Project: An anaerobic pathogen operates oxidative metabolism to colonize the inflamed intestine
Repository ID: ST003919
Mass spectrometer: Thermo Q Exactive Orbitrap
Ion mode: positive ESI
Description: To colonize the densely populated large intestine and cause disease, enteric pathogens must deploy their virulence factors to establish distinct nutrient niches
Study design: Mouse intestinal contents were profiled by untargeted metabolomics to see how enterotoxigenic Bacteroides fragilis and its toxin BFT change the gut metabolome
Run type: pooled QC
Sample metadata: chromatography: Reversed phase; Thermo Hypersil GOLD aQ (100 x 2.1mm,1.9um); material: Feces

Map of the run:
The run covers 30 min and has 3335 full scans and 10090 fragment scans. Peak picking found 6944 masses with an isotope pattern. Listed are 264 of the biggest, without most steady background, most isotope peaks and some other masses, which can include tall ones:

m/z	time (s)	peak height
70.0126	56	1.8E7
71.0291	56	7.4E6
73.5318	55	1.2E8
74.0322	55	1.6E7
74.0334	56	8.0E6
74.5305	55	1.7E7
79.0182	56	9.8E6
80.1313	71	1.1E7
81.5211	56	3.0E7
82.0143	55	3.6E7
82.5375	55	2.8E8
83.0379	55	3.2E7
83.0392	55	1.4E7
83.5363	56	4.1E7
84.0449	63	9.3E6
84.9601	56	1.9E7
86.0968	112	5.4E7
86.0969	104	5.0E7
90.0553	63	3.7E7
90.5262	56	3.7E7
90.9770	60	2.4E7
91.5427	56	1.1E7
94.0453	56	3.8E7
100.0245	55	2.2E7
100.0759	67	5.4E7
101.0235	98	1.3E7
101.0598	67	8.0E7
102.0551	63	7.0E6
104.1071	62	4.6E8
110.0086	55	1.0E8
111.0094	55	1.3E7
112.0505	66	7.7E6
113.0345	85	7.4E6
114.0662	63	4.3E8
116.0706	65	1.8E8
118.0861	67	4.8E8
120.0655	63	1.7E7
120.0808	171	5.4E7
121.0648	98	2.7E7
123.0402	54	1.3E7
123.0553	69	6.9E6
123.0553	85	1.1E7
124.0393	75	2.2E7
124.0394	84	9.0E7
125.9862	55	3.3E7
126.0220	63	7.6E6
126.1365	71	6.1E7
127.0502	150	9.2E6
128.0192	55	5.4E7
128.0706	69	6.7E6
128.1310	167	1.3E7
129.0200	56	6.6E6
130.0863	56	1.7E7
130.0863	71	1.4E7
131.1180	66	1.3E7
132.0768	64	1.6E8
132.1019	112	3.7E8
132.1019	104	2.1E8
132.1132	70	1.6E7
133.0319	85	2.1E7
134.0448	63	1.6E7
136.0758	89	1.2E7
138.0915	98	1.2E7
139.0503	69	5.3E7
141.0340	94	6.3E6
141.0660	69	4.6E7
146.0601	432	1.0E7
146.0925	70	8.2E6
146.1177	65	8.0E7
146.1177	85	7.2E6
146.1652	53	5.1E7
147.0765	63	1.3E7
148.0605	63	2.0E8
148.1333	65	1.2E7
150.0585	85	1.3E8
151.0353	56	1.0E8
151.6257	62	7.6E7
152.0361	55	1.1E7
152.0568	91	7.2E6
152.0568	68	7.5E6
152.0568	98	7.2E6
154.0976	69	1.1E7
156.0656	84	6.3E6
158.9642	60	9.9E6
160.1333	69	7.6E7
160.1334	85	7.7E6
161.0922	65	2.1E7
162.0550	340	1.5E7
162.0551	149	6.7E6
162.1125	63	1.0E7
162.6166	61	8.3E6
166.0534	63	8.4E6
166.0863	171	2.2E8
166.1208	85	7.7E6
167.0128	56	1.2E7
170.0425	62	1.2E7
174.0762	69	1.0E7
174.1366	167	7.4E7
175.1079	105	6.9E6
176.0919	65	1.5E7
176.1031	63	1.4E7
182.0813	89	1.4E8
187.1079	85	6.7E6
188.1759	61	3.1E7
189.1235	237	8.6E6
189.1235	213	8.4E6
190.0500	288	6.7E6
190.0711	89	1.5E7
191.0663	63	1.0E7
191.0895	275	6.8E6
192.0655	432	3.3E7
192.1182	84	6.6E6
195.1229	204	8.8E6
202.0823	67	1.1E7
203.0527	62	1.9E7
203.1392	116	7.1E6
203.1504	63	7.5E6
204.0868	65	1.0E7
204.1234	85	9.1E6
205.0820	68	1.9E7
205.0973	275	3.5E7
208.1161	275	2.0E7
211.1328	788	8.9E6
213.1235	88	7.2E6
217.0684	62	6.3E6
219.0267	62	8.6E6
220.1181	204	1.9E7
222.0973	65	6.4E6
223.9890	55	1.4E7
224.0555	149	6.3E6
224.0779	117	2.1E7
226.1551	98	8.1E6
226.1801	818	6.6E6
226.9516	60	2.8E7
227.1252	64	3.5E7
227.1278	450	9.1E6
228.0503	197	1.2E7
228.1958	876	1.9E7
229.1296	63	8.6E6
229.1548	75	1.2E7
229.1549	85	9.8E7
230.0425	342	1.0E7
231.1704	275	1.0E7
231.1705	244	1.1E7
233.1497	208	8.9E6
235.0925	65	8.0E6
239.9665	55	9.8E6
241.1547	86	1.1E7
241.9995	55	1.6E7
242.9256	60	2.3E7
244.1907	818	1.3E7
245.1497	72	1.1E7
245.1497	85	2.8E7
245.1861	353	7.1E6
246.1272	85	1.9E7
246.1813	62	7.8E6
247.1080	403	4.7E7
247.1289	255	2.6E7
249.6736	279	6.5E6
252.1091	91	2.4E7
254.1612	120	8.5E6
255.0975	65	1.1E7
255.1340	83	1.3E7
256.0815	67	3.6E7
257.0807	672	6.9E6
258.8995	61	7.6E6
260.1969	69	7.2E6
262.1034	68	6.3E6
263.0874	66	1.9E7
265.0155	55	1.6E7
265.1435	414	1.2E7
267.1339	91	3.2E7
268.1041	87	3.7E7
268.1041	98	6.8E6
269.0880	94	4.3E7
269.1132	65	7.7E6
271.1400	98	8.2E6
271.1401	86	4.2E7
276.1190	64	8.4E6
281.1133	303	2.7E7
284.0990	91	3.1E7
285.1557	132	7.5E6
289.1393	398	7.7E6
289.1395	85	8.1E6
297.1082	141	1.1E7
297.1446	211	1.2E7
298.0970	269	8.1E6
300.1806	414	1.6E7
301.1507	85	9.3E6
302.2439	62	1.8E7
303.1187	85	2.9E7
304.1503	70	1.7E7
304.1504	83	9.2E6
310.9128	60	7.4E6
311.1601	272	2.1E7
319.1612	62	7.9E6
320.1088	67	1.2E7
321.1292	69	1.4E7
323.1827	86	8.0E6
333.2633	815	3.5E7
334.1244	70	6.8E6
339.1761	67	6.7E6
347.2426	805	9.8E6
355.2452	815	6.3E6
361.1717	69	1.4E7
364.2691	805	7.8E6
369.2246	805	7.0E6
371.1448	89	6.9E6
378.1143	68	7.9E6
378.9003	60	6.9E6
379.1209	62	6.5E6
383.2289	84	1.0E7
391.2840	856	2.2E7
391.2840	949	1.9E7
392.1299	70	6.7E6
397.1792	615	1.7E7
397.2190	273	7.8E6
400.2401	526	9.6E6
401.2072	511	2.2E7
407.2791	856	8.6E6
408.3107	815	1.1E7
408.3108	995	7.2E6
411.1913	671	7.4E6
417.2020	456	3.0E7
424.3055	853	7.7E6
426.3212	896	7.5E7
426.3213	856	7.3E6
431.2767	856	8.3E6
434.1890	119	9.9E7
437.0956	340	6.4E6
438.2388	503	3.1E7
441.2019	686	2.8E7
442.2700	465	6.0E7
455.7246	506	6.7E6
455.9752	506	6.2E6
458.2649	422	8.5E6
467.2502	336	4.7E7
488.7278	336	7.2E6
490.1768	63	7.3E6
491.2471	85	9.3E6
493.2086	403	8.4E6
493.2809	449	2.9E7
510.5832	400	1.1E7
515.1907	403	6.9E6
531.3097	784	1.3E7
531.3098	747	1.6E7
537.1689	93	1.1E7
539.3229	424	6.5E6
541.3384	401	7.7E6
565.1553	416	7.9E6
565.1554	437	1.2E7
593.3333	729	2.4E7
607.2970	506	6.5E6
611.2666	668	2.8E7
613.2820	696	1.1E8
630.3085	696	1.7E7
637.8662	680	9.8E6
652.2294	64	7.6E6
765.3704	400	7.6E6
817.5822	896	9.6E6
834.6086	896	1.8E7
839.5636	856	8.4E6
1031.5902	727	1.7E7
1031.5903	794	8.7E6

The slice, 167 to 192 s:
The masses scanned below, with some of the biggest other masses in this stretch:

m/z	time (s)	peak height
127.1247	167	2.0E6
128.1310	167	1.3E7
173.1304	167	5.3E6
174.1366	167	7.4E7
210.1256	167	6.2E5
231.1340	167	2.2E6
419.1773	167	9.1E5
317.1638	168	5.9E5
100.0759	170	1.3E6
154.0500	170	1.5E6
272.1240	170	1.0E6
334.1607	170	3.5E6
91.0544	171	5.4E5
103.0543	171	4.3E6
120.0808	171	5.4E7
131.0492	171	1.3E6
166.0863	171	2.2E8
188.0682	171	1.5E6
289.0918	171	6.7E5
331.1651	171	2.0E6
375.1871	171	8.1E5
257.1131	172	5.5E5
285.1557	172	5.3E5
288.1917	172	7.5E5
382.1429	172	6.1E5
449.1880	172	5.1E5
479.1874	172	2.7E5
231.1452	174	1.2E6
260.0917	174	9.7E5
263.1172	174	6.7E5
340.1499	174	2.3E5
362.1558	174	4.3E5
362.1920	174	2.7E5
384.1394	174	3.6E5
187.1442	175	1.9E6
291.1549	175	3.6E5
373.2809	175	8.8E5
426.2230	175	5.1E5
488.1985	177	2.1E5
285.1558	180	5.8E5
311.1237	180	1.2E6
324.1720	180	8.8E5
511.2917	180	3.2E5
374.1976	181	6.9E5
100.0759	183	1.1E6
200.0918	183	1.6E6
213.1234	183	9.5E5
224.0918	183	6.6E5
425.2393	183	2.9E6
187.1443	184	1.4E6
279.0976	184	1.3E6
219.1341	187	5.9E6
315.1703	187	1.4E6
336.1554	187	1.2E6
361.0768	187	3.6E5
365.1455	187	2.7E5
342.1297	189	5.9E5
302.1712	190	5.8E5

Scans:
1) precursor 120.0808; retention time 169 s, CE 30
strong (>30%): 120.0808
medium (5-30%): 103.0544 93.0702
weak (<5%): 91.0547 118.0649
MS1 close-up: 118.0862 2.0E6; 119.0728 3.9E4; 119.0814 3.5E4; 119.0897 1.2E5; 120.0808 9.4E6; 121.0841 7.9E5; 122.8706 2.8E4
The ion is C8H10N+. May be an in-source fragment. (p = 1.00).
Fragment ions:
91.0547 = C7H7+ (loss of CH3N)
93.0702 = C7H9+ (loss of HCN)
103.0544 = C8H7+ (loss of NH3)
120.0808 = C8H10N+ precursor

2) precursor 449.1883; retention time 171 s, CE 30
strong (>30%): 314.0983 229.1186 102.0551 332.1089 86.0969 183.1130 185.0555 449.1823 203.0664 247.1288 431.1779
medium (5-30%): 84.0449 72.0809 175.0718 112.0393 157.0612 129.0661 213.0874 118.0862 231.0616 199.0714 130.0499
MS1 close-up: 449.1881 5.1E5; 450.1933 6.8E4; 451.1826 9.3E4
Ion C17H29N4O10+, likely [M+H]+ of C17H28N4O10; structure open. (p = 0.98).
Fragment ions:
72.0809 = C4H10N+
84.0449 = C4H6NO+
86.0969 = C5H12N+
102.0551 = C4H8NO2+
112.0393 = C5H6NO2+
118.0862 = C5H12NO2+
129.0661 = C5H9N2O2+
130.0499 = C5H8NO3+
157.0612 = C6H9N2O3+
175.0718 = C6H11N2O4+
183.1130 = C9H15N2O2+
185.0555 = C7H9N2O4+
199.0714 = C8H11N2O4+
203.0664 = C7H11N2O5+
213.0874 = C9H13N2O4+
229.1186 = C10H17N2O4+
231.0616 = C8H11N2O6+
247.1288 = C10H19N2O5+
314.0983 = C12H16N3O7+ (loss of C5H13NO3)
332.1089 = C12H18N3O8+ (loss of C5H11NO2)
431.1779 = C17H27N4O9+ (loss of H2O)

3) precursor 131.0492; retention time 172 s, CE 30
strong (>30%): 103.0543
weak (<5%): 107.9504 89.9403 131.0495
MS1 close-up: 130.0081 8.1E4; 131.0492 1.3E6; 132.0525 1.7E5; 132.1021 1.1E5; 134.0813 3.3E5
The ion is C9H7O+. (p = 1.00).
Fragment ions:
103.0543 = C8H7+ (loss of CO)
131.0495 = C9H7O+ precursor

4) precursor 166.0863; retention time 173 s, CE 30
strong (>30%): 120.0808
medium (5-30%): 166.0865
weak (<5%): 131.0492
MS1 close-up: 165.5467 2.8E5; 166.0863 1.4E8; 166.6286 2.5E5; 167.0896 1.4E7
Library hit: Phenylalanine; C9H11NO2; [M+H]+; NC(Cc1ccccc1)C(=O)O. Belongs to Carboxylic acids and derivatives.
Fragment ions:
120.0808 = C8H10N+ (loss of CH2O2)
131.0492 = C9H7O+ (loss of H2O + NH3)
166.0865 = C9H12NO2+ precursor

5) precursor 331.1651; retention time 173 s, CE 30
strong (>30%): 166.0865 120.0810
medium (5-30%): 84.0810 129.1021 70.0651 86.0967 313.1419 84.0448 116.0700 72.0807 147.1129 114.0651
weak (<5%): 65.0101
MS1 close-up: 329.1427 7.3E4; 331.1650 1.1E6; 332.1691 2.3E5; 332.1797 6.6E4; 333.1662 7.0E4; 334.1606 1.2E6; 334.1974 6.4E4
Elutes with scan 4, and together they fit one molecule, C9H11NO2, as [M+H]+ there and [2M+H]+ here. So this ion is probably C18H23N2O4+.
Fragment ions:
70.0651 = C4H8N+
72.0807 = C4H10N+
84.0448 = C4H6NO+
84.0810 = C5H10N+
86.0967 = C5H12N+
116.0700 = C5H10NO2+
120.0810 = C8H10N+
129.1021 = C6H13N2O+
147.1129 = C6H15N2O2+ (loss of C12H8O2)
166.0865 = C9H12NO2+ (loss of C9H11NO2)

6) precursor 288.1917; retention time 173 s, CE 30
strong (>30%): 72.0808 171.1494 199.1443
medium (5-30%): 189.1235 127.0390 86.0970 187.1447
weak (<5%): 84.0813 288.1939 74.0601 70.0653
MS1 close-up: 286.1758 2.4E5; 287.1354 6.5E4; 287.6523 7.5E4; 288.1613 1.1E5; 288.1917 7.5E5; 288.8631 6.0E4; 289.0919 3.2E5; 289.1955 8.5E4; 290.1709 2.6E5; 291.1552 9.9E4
Ion C13H26N3O4+, likely [M+H]+ of C13H25N3O4; structure open. (p = 0.98).
Candidates for C13H25N3O4 [M+H]+, with the chance of each:
0.27 Val-Val-Ala, CC(NC(=O)C(NC(=O)C(N)C(C)C)C(C)C)C(=O)O
0.07 Val-Ala-Val, CC(NC(=O)C(N)C(C)C)C(=O)NC(C(=O)O)C(C)C
0.66 none of these
Fragment ions:
72.0808 = C4H10N+
84.0813 = C5H10N+
86.0970 = C5H12N+
127.0390 = C6H7O3+ (loss of C7H19N3O)
171.1494 = C9H19N2O+ (loss of C4H7NO3)
187.1447 = C9H19N2O2+ (loss of C4H7NO2)
189.1235 = C8H17N2O3+ (loss of C5H9NO)
199.1443 = C10H19N2O2+ (loss of C3H7NO2)
288.1939 = C13H26N3O4+ precursor

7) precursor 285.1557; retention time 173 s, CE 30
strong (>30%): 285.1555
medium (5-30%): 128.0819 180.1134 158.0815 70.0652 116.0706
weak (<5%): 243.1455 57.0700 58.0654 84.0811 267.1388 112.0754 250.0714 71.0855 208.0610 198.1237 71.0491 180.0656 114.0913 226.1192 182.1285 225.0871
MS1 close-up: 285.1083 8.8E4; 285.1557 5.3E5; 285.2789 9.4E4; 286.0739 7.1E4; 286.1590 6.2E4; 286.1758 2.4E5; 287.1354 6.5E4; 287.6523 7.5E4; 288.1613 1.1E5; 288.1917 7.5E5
Ion C12H21N4O4+, likely [M+H]+ of C12H20N4O4; structure open. (p = 0.81). Likely class: Carboxylic acids and derivatives.
Fragment ions:
57.0700 = C4H9+
58.0654 = C3H8N+
70.0652 = C4H8N+
71.0491 = C4H7O+
71.0855 = C5H11+
84.0811 = C5H10N+
112.0754 = C6H10NO+ (loss of C6H11N3O3)
114.0913 = C6H12NO+ (loss of C6H9N3O3)
116.0706 = C5H10NO2+ (loss of C7H11N3O2)
128.0819 = C5H10N3O+ (loss of C7H11NO3)
158.0815 = C7H12NO3+ (loss of C5H9N3O)
180.0656 = C9H10NO3+ (loss of C3H11N3O)
180.1134 = C9H14N3O+ (loss of C3H7NO3)
198.1237 = C9H16N3O2+ (loss of C3H5NO2)
243.1455 = C10H19N4O3+ (loss of C2H2O)
285.1555 = C12H21N4O4+ precursor

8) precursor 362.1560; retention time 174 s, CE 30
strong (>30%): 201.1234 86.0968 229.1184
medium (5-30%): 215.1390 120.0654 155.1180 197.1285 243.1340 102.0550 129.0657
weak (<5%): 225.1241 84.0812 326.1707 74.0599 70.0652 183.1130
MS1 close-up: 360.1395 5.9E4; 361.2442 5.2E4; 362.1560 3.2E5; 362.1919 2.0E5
Ion C14H24N3O8+, likely [M+H]+ of C14H23N3O8; structure open. (p = 0.96). Likely class: Peptidomimetics.
Candidates for C14H23N3O8 [M+H]+, with the chance of each:
0.10 Asp-Ile-Asp, CCC(C)C(NC(=O)C(N)CC(=O)O)C(=O)NC(CC(=O)O)C(=O)O
0.08 Asp-Leu-Asp, CC(C)CC(NC(=O)C(N)CC(=O)O)C(=O)NC(CC(=O)O)C(=O)O
0.04 CC(C)CC(NC(=O)CC(N)C(=O)O)C(=O)NC(CC(=O)O)C(=O)O (in silico)
0.78 none of these
Fragment ions:
84.0812 = C5H10N+
86.0968 = C5H12N+
102.0550 = C4H8NO2+
120.0654 = C4H10NO3+
129.0657 = C5H9N2O2+
155.1180 = C8H15N2O+
197.1285 = C10H17N2O2+ (loss of C4H7NO6)
201.1234 = C9H17N2O3+ (loss of C5H7NO5)
215.1390 = C10H19N2O3+ (loss of C4H5NO5)
225.1241 = C11H17N2O3+ (loss of C3H7NO5)
229.1184 = C10H17N2O4+ (loss of C4H7NO4)
243.1340 = C11H19N2O4+ (loss of C3H5NO4)

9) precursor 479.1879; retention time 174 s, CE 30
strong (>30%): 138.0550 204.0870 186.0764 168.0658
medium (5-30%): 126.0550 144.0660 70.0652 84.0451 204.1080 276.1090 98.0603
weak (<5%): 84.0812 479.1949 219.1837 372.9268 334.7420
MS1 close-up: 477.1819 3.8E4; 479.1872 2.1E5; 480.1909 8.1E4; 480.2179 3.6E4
Likely (NAG)(NAM)-None, CC(=O)NC1C(OC2C(CO)OC(O)C(NC(C)=O)C2OC(C)C(=O)O)OC(CO)C(O)C1O or a close isomer (C19H32N2O13, [M+H-H2O]+). (p = 0.82). Likely class: Organooxygen compounds.
Candidates, with the chance of each:
0.48 (NAG)(NAM)-None, CC(=O)NC1C(OC2C(CO)OC(O)C(NC(C)=O)C2OC(C)C(=O)O)OC(CO)C(O)C1O as [M+H-H2O]+
0.07 (NAG)(anNAM)-None, CC(=O)NC1C(OC2C3COC(O3)C(NC(C)=O)C2OC(C)C(=O)O)OC(CO)C(O)C1O as [M+H]+
0.07 beta-MurNAc-(1->4)-GlcpNAc, CC(=O)NC1C(O)OC(CO)C(OC2OC(CO)C(O)C(OC(C)C(=O)O)C2NC(C)=O)C1O as [M+H-H2O]+
0.03 CC(=O)NC1C(OC(=O)C(C)OC2C(O)C(CO)OC(O)C2NC(C)=O)OC(CO)C(O)C1O as [M+H-H2O]+
0.35 none of these
Fragment ions:
70.0652 = C4H8N+
84.0451 = C4H6NO+
98.0603 = C5H8NO+
126.0550 = C6H8NO2+
138.0550 = C7H8NO2+
144.0660 = C6H10NO3+
168.0658 = C8H10NO3+
186.0764 = C8H12NO4+
204.0870 = C8H14NO5+
276.1090 = C11H18NO7+

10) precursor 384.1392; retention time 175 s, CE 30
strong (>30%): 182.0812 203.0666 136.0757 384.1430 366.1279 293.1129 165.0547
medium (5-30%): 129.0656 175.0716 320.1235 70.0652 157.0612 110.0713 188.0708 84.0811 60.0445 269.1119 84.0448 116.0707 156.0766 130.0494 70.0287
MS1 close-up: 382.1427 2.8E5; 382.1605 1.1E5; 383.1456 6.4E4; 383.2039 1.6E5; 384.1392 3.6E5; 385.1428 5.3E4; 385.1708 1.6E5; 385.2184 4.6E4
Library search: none. No confident formula. Mass differences fit H2O to 366.1279, CH2O2 + H2O to 320.1235. By mass alone: 157.0612 C6H9N2O3+, 156.0766 C6H10N3O2+, 136.0757 C8H10NO+, 129.0656 C5H9N2O2+, 116.0707 C5H10NO2+, 110.0713 C5H8N3+, 84.0811 C5H10N+, 84.0448 C4H6NO+, 70.0652 C4H8N+, 70.0287 C3H4NO+, 60.0445 C2H6NO+.

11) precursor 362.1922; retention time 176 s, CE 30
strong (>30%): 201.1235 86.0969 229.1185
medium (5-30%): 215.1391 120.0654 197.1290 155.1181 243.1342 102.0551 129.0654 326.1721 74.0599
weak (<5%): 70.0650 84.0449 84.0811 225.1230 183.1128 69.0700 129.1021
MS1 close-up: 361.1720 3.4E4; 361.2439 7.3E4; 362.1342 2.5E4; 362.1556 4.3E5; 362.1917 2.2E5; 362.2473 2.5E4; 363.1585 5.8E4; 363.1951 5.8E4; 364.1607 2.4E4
Ion formula probably C15H28N3O7+. This spectrum alone may not be enough to confirm it. (p = 0.66) The spectrum may be mixed.
Fragment ions:
70.0650 = C4H8N+
74.0599 = C3H8NO+
84.0449 = C4H6NO+
84.0811 = C5H10N+
86.0969 = C5H12N+
102.0551 = C4H8NO2+
120.0654 = C4H10NO3+
129.0654 = C5H9N2O2+
155.1181 = C8H15N2O+
183.1128 = C9H15N2O2+ (loss of C6H13NO5)
197.1290 = C10H17N2O2+ (loss of C5H11NO5)
201.1235 = C9H17N2O3+ (loss of C6H11NO4)
215.1391 = C10H19N2O3+ (loss of C5H9NO4)
225.1230 = C11H17N2O3+ (loss of C4H11NO4)
229.1185 = C10H17N2O4+ (loss of C5H11NO3)
243.1342 = C11H19N2O4+ (loss of C4H9NO3)
326.1721 = C15H24N3O5+ (loss of 2 H2O)

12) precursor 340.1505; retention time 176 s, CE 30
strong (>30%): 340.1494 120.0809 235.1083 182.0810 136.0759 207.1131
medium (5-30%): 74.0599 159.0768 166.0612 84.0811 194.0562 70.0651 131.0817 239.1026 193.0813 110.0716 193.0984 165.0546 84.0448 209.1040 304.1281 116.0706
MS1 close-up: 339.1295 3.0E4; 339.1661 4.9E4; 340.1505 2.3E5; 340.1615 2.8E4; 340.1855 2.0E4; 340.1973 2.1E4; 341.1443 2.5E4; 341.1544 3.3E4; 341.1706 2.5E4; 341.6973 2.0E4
Tentatively Phe-Ser-Ser, NC(Cc1ccccc1)C(=O)NC(CO)C(=O)NC(CO)C(=O)O or a related isomer (C15H21N3O6, [M+H]+). (p = 0.52). Likely class: Polypeptides.
Candidates for C15H21N3O6 [M+H]+, with the chance of each:
0.36 Phe-Ser-Ser, NC(Cc1ccccc1)C(=O)NC(CO)C(=O)NC(CO)C(=O)O
0.64 none of these
Fragment ions:
70.0651 = C4H8N+
74.0599 = C3H8NO+
84.0448 = C4H6NO+
84.0811 = C5H10N+
110.0716 = C5H8N3+
116.0706 = C5H10NO2+
120.0809 = C8H10N+
131.0817 = C5H11N2O2+
136.0759 = C8H10NO+
159.0768 = C6H11N2O3+ (loss of C9H11NO3)
165.0546 = C9H9O3+ (loss of C6H13N3O3)
166.0612 = C7H8N3O2+ (loss of C8H14O4)
182.0810 = C9H12NO3+ (loss of C6H10N2O3)
193.0813 = C6H13N2O5+ (loss of C9H9NO)
194.0562 = C8H8N3O3+ (loss of C7H14O3)
207.1131 = C11H15N2O2+ (loss of C4H7NO4)
209.1040 = C11H15NO3+•
235.1083 = C12H15N2O3+ (loss of C3H7NO3)
239.1026 = C11H15N2O4+ (loss of C4H7NO2)
340.1494 = C15H22N3O6+ precursor

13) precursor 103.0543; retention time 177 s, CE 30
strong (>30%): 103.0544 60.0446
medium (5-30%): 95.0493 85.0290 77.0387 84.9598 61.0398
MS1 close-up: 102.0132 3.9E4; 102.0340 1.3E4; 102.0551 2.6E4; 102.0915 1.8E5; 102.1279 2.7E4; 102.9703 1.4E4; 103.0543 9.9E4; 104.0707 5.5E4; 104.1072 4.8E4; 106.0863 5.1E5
Comes out with scan 1, whose fragments include this mass, so it may be a piece formed before the scan. Without that clue: Ion formula probably C8H7+. This scan alone may not settle the call.

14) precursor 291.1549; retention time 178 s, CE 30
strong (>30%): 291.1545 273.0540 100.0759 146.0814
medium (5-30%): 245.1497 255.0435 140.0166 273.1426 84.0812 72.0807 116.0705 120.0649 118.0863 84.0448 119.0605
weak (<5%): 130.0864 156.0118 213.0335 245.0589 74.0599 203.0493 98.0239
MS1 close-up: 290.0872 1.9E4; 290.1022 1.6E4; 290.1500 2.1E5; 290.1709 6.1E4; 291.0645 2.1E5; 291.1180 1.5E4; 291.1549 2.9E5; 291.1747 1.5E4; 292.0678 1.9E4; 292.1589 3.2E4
The ion is C12H23N2O6+.

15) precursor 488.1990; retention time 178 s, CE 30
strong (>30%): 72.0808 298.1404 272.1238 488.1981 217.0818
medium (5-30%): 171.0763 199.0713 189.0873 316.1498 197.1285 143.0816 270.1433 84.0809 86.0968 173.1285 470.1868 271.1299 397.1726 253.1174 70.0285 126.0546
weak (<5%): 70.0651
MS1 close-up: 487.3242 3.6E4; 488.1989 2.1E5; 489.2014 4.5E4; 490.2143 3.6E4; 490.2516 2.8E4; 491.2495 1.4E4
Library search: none. Tentative formulas, best first: C19H30N5O10+, score 0.64. If right, neutral C19H29N5O10, [M+H]+. Assuming C19H30N5O10+: assigned product ions: 397.1726 C17H25N4O7+, 316.1498 C13H22N3O6+, 298.1404 C13H20N3O5+, 272.1238 C11H18N3O5+, 271.1299 C12H19N2O5+, 217.0818 C8H13N2O5+, 199.0713 C8H11N2O4+, 197.1285 C10H17N2O2+, 189.0873 C7H13N2O4+, 173.1285 C8H17N2O2+, 171.0763 C7H11N2O3+, 143.0816 C6H11N2O2+, 126.0546 C6H8NO2+, 86.0968 C5H12N+, 84.0809 C5H10N+, 72.0808 C4H10N+, 70.0651 C4H8N+, 70.0285 C3H4NO+.

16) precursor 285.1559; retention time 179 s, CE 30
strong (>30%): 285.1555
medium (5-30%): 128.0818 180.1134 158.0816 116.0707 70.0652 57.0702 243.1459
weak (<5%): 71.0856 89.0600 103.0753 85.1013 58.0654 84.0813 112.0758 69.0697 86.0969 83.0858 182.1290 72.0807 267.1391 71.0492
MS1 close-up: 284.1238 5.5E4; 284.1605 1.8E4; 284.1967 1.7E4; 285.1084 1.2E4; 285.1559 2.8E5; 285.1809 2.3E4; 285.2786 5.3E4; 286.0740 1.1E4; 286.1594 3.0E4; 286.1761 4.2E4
Ion C12H21N4O4+, likely [M+H]+ of C12H20N4O4; structure open. (p = 0.80). Likely class: Carboxylic acids and derivatives.
Fragment ions:
57.0702 = C4H9+
58.0654 = C3H8N+
69.0697 = C5H9+
70.0652 = C4H8N+
71.0492 = C4H7O+
71.0856 = C5H11+
72.0807 = C4H10N+
83.0858 = C6H11+
84.0813 = C5H10N+
85.1013 = C6H13+
86.0969 = C5H12N+ (loss of C7H9N3O4)
89.0600 = C4H9O2+ (loss of C8H12N4O2)
103.0753 = C5H11O2+ (loss of C7H10N4O2)
112.0758 = C6H10NO+ (loss of C6H11N3O3)
116.0707 = C5H10NO2+ (loss of C7H11N3O2)
128.0818 = C5H10N3O+ (loss of C7H11NO3)
158.0816 = C7H12NO3+ (loss of C5H9N3O)
180.1134 = C9H14N3O+ (loss of C3H7NO3)
182.1290 = C9H16N3O+ (loss of C3H5NO3)
243.1459 = C10H19N4O3+ (loss of C2H2O)
285.1555 = C12H21N4O4+ precursor

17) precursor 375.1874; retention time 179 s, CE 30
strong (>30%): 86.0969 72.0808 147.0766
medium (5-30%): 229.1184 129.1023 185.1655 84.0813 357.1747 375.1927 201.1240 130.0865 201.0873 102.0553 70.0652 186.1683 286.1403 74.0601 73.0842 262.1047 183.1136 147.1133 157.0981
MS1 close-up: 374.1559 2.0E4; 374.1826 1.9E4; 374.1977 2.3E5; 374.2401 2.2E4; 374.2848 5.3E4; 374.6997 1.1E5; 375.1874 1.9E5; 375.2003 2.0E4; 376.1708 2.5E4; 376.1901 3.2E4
Ion formula probably C15H27N4O7+. (p = 0.61).
Fragment ions:
70.0652 = C4H8N+
72.0808 = C4H10N+
74.0601 = C3H8NO+
84.0813 = C5H10N+
86.0969 = C5H12N+
102.0553 = C4H8NO2+
129.1023 = C6H13N2O+
130.0865 = C6H12NO2+
147.0766 = C5H11N2O3+
147.1133 = C6H15N2O2+
157.0981 = C7H13N2O2+
183.1136 = C9H15N2O2+ (loss of C6H12N2O5)
185.1655 = C10H21N2O+ (loss of C5H6N2O6)
201.0873 = C8H13N2O4+ (loss of C7H14N2O3)
201.1240 = C9H17N2O3+ (loss of C6H10N2O4)
229.1184 = C10H17N2O4+ (loss of C5H10N2O3)
286.1403 = C12H20N3O5+ (loss of C3H7NO2)

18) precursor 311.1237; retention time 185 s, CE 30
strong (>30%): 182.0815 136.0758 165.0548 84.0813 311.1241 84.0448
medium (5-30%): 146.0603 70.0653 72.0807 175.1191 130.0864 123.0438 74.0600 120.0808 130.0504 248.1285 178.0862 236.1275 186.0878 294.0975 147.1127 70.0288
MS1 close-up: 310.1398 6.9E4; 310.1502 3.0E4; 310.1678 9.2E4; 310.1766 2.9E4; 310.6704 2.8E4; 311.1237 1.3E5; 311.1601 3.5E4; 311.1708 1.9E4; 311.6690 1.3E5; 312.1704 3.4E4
Likely Glutamyltyrosine, NC(CCC(=O)NC(Cc1ccc(O)cc1)C(=O)O)C(=O)O or a close isomer (C14H18N2O6, [M+H]+). (p = 0.87) Likely class: Carboxylic acids and derivatives. The spectrum may be mixed.
Candidates for C14H18N2O6 [M+H]+, with the chance of each:
0.42 Glutamyltyrosine, NC(CCC(=O)NC(Cc1ccc(O)cc1)C(=O)O)C(=O)O
0.06 alpha-Glutamyl-Tyrosine, NC(CCC(=O)O)C(=O)NC(Cc1ccc(O)cc1)C(=O)O
0.52 none of these
Fragment ions:
70.0288 = C3H4NO+
70.0653 = C4H8N+
72.0807 = C4H10N+
74.0600 = C3H8NO+
84.0448 = C4H6NO+
84.0813 = C5H10N+
120.0808 = C8H10N+ (loss of C6H9NO6)
123.0438 = C7H7O2+ (loss of C7H12N2O4)
130.0504 = C5H8NO3+ (loss of C9H11NO3)
130.0864 = C6H12NO2+ (loss of C8H7NO4)
136.0758 = C8H10NO+ (loss of C6H9NO5)
146.0603 = C9H8NO+ (loss of C5H11NO5)
147.1127 = C6H15N2O2+ (loss of C8H4O4)
165.0548 = C9H9O3+ (loss of C5H10N2O3)
178.0862 = C10H12NO2+ (loss of C4H7NO4)
182.0815 = C9H12NO3+ (loss of C5H7NO3)
236.1275 = C13H18NO3+ (loss of CHNO3)
294.0975 = C14H16NO6+ (loss of NH3)
311.1241 = C14H19N2O6+ precursor

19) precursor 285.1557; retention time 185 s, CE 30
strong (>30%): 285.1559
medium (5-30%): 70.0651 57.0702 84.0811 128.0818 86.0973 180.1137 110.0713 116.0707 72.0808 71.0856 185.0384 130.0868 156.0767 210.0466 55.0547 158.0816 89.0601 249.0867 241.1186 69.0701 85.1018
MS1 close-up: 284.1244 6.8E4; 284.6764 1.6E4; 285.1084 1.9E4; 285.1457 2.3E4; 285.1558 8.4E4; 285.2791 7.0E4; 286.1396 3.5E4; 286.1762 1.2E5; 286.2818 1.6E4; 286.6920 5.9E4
Ion C12H21N4O4+, likely [M+H]+ of C12H20N4O4; structure open. (p = 0.75) Likely class: Carboxylic acids and derivatives. This scan alone may not settle the call. The spectrum may be mixed.
Fragment ions:
55.0547 = C4H7+
57.0702 = C4H9+
69.0701 = C5H9+
70.0651 = C4H8N+
71.0856 = C5H11+
72.0808 = C4H10N+
84.0811 = C5H10N+
85.1018 = C6H13+
86.0973 = C5H12N+ (loss of C7H9N3O4)
89.0601 = C4H9O2+ (loss of C8H12N4O2)
110.0713 = C5H8N3+ (loss of C7H13NO4)
116.0707 = C5H10NO2+ (loss of C7H11N3O2)
128.0818 = C5H10N3O+ (loss of C7H11NO3)
130.0868 = C6H12NO2+ (loss of C6H9N3O2)
156.0767 = C6H10N3O2+ (loss of C6H11NO2)
158.0816 = C7H12NO3+ (loss of C5H9N3O)
180.1137 = C9H14N3O+ (loss of C3H7NO3)
241.1186 = C11H17N2O4+ (loss of CH4N2)
285.1559 = C12H21N4O4+ precursor

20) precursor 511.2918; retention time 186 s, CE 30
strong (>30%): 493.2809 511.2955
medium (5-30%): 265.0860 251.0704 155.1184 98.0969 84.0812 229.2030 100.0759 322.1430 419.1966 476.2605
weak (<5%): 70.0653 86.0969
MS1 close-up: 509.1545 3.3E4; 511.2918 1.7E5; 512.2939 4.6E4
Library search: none. Tentative formulas, best first: C28H39N4O5+, score 0.65. If right, neutral C28H38N4O5, [M+H]+. Assuming C28H39N4O5+: fragments: 493.2809 C28H37N4O4+, 419.1966 C25H27N2O4+, 265.0860 C17H13O3+, 251.0704 C16H11O3+, 229.2030 C11H25N4O+, 155.1184 C8H15N2O+, 100.0759 C5H10NO+, 98.0969 C6H12N+, 84.0812 C5H10N+, 70.0653 C4H8N+. Mass differences fit H2O to 493.2809.

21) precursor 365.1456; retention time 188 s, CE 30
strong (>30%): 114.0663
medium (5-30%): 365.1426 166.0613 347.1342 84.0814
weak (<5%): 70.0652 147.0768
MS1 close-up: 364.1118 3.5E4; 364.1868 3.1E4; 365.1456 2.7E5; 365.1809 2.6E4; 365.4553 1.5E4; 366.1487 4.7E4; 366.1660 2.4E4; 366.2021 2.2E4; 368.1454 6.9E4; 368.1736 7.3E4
Ion formula probably C16H21N4O6+. (p = 0.77).
Fragment ions:
84.0814 = C5H10N+
114.0663 = C4H8N3O+
166.0613 = C7H8N3O2+ (loss of C9H13NO4)
347.1342 = C16H19N4O5+ (loss of H2O)
365.1426 = C16H21N4O6+ precursor

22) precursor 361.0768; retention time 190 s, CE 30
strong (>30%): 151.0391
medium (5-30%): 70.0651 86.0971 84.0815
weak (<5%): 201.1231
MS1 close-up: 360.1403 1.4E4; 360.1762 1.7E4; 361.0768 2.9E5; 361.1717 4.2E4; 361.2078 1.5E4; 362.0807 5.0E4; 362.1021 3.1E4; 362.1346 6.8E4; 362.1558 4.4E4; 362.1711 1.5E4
Ion formula probably C14H17O11+. (p = 0.57).
Fragment ions:
151.0391 = C8H7O3+

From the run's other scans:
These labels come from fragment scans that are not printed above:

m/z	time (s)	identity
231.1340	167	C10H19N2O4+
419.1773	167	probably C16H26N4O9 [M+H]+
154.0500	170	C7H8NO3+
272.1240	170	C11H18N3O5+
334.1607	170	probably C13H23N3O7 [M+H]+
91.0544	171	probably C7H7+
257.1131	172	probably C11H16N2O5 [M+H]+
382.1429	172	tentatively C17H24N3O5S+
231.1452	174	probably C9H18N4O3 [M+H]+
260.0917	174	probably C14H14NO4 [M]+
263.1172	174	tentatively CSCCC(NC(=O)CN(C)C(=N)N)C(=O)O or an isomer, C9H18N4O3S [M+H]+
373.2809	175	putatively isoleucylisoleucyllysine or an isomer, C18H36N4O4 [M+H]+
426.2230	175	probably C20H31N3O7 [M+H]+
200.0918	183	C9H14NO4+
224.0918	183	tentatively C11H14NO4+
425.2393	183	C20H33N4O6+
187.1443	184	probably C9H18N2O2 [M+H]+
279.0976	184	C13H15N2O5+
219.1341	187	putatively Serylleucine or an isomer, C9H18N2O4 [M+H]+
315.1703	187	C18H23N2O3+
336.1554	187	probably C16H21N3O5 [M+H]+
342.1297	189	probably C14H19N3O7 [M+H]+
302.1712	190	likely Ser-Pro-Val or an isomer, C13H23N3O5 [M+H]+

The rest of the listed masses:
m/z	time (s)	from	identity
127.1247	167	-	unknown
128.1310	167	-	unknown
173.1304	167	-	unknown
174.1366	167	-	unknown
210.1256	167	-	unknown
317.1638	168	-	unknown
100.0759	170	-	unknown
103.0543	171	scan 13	tentatively C8H7+
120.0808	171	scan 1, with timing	C8H10N+, probably an in-source fragment of the molecule that gives 166.0863 (putatively Phenylalanine)
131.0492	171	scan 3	C9H7O+
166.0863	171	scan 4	putatively Phenylalanine, C9H11NO2 [M+H]+
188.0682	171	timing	probably [M+Na]+ of the molecule that gives 166.0863 (putatively Phenylalanine)
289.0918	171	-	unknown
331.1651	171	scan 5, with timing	probably [2M+H]+ of the molecule that gives 166.0863 (putatively Phenylalanine)
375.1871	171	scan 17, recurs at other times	tentatively C15H27N4O7+ (perhaps background, or a peak's tail)
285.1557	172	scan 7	probably C12H20N4O4 [M+H]+
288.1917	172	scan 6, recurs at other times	probably C13H25N3O4 [M+H]+ (perhaps background, or a peak's tail)
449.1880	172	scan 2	probably C17H28N4O10 [M+H]+
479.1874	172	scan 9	likely (NAG)(NAM)-None or an isomer, C19H32N2O13 [M+H-H2O]+
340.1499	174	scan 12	tentatively Phe-Ser-Ser or an isomer, C15H21N3O6 [M+H]+
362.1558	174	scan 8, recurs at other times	probably C14H23N3O8 [M+H]+ (perhaps background, or a peak's tail)
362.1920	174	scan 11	tentatively C15H28N3O7+ (the spectrum may be mixed)
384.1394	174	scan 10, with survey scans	probably an isotope peak of 382.1429
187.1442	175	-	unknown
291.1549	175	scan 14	probably C12H23N2O6+
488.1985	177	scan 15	unknown
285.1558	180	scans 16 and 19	probably C12H20N4O4 [M+H]+
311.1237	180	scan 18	likely Glutamyltyrosine or an isomer, C14H18N2O6 [M+H]+ (the spectrum may be mixed)
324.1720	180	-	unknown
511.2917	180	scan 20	unknown
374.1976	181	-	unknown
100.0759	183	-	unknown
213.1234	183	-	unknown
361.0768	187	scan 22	tentatively C14H17O11+
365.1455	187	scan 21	tentatively C16H21N4O6+

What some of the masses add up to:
- At 171 s, 4 masses probably come from one molecule, putatively Phenylalanine (C9H11NO2): 166.0863 [M+H]+, 188.0682 [M+Na]+, 331.1651 [2M+H]+ and 120.0808 fragment.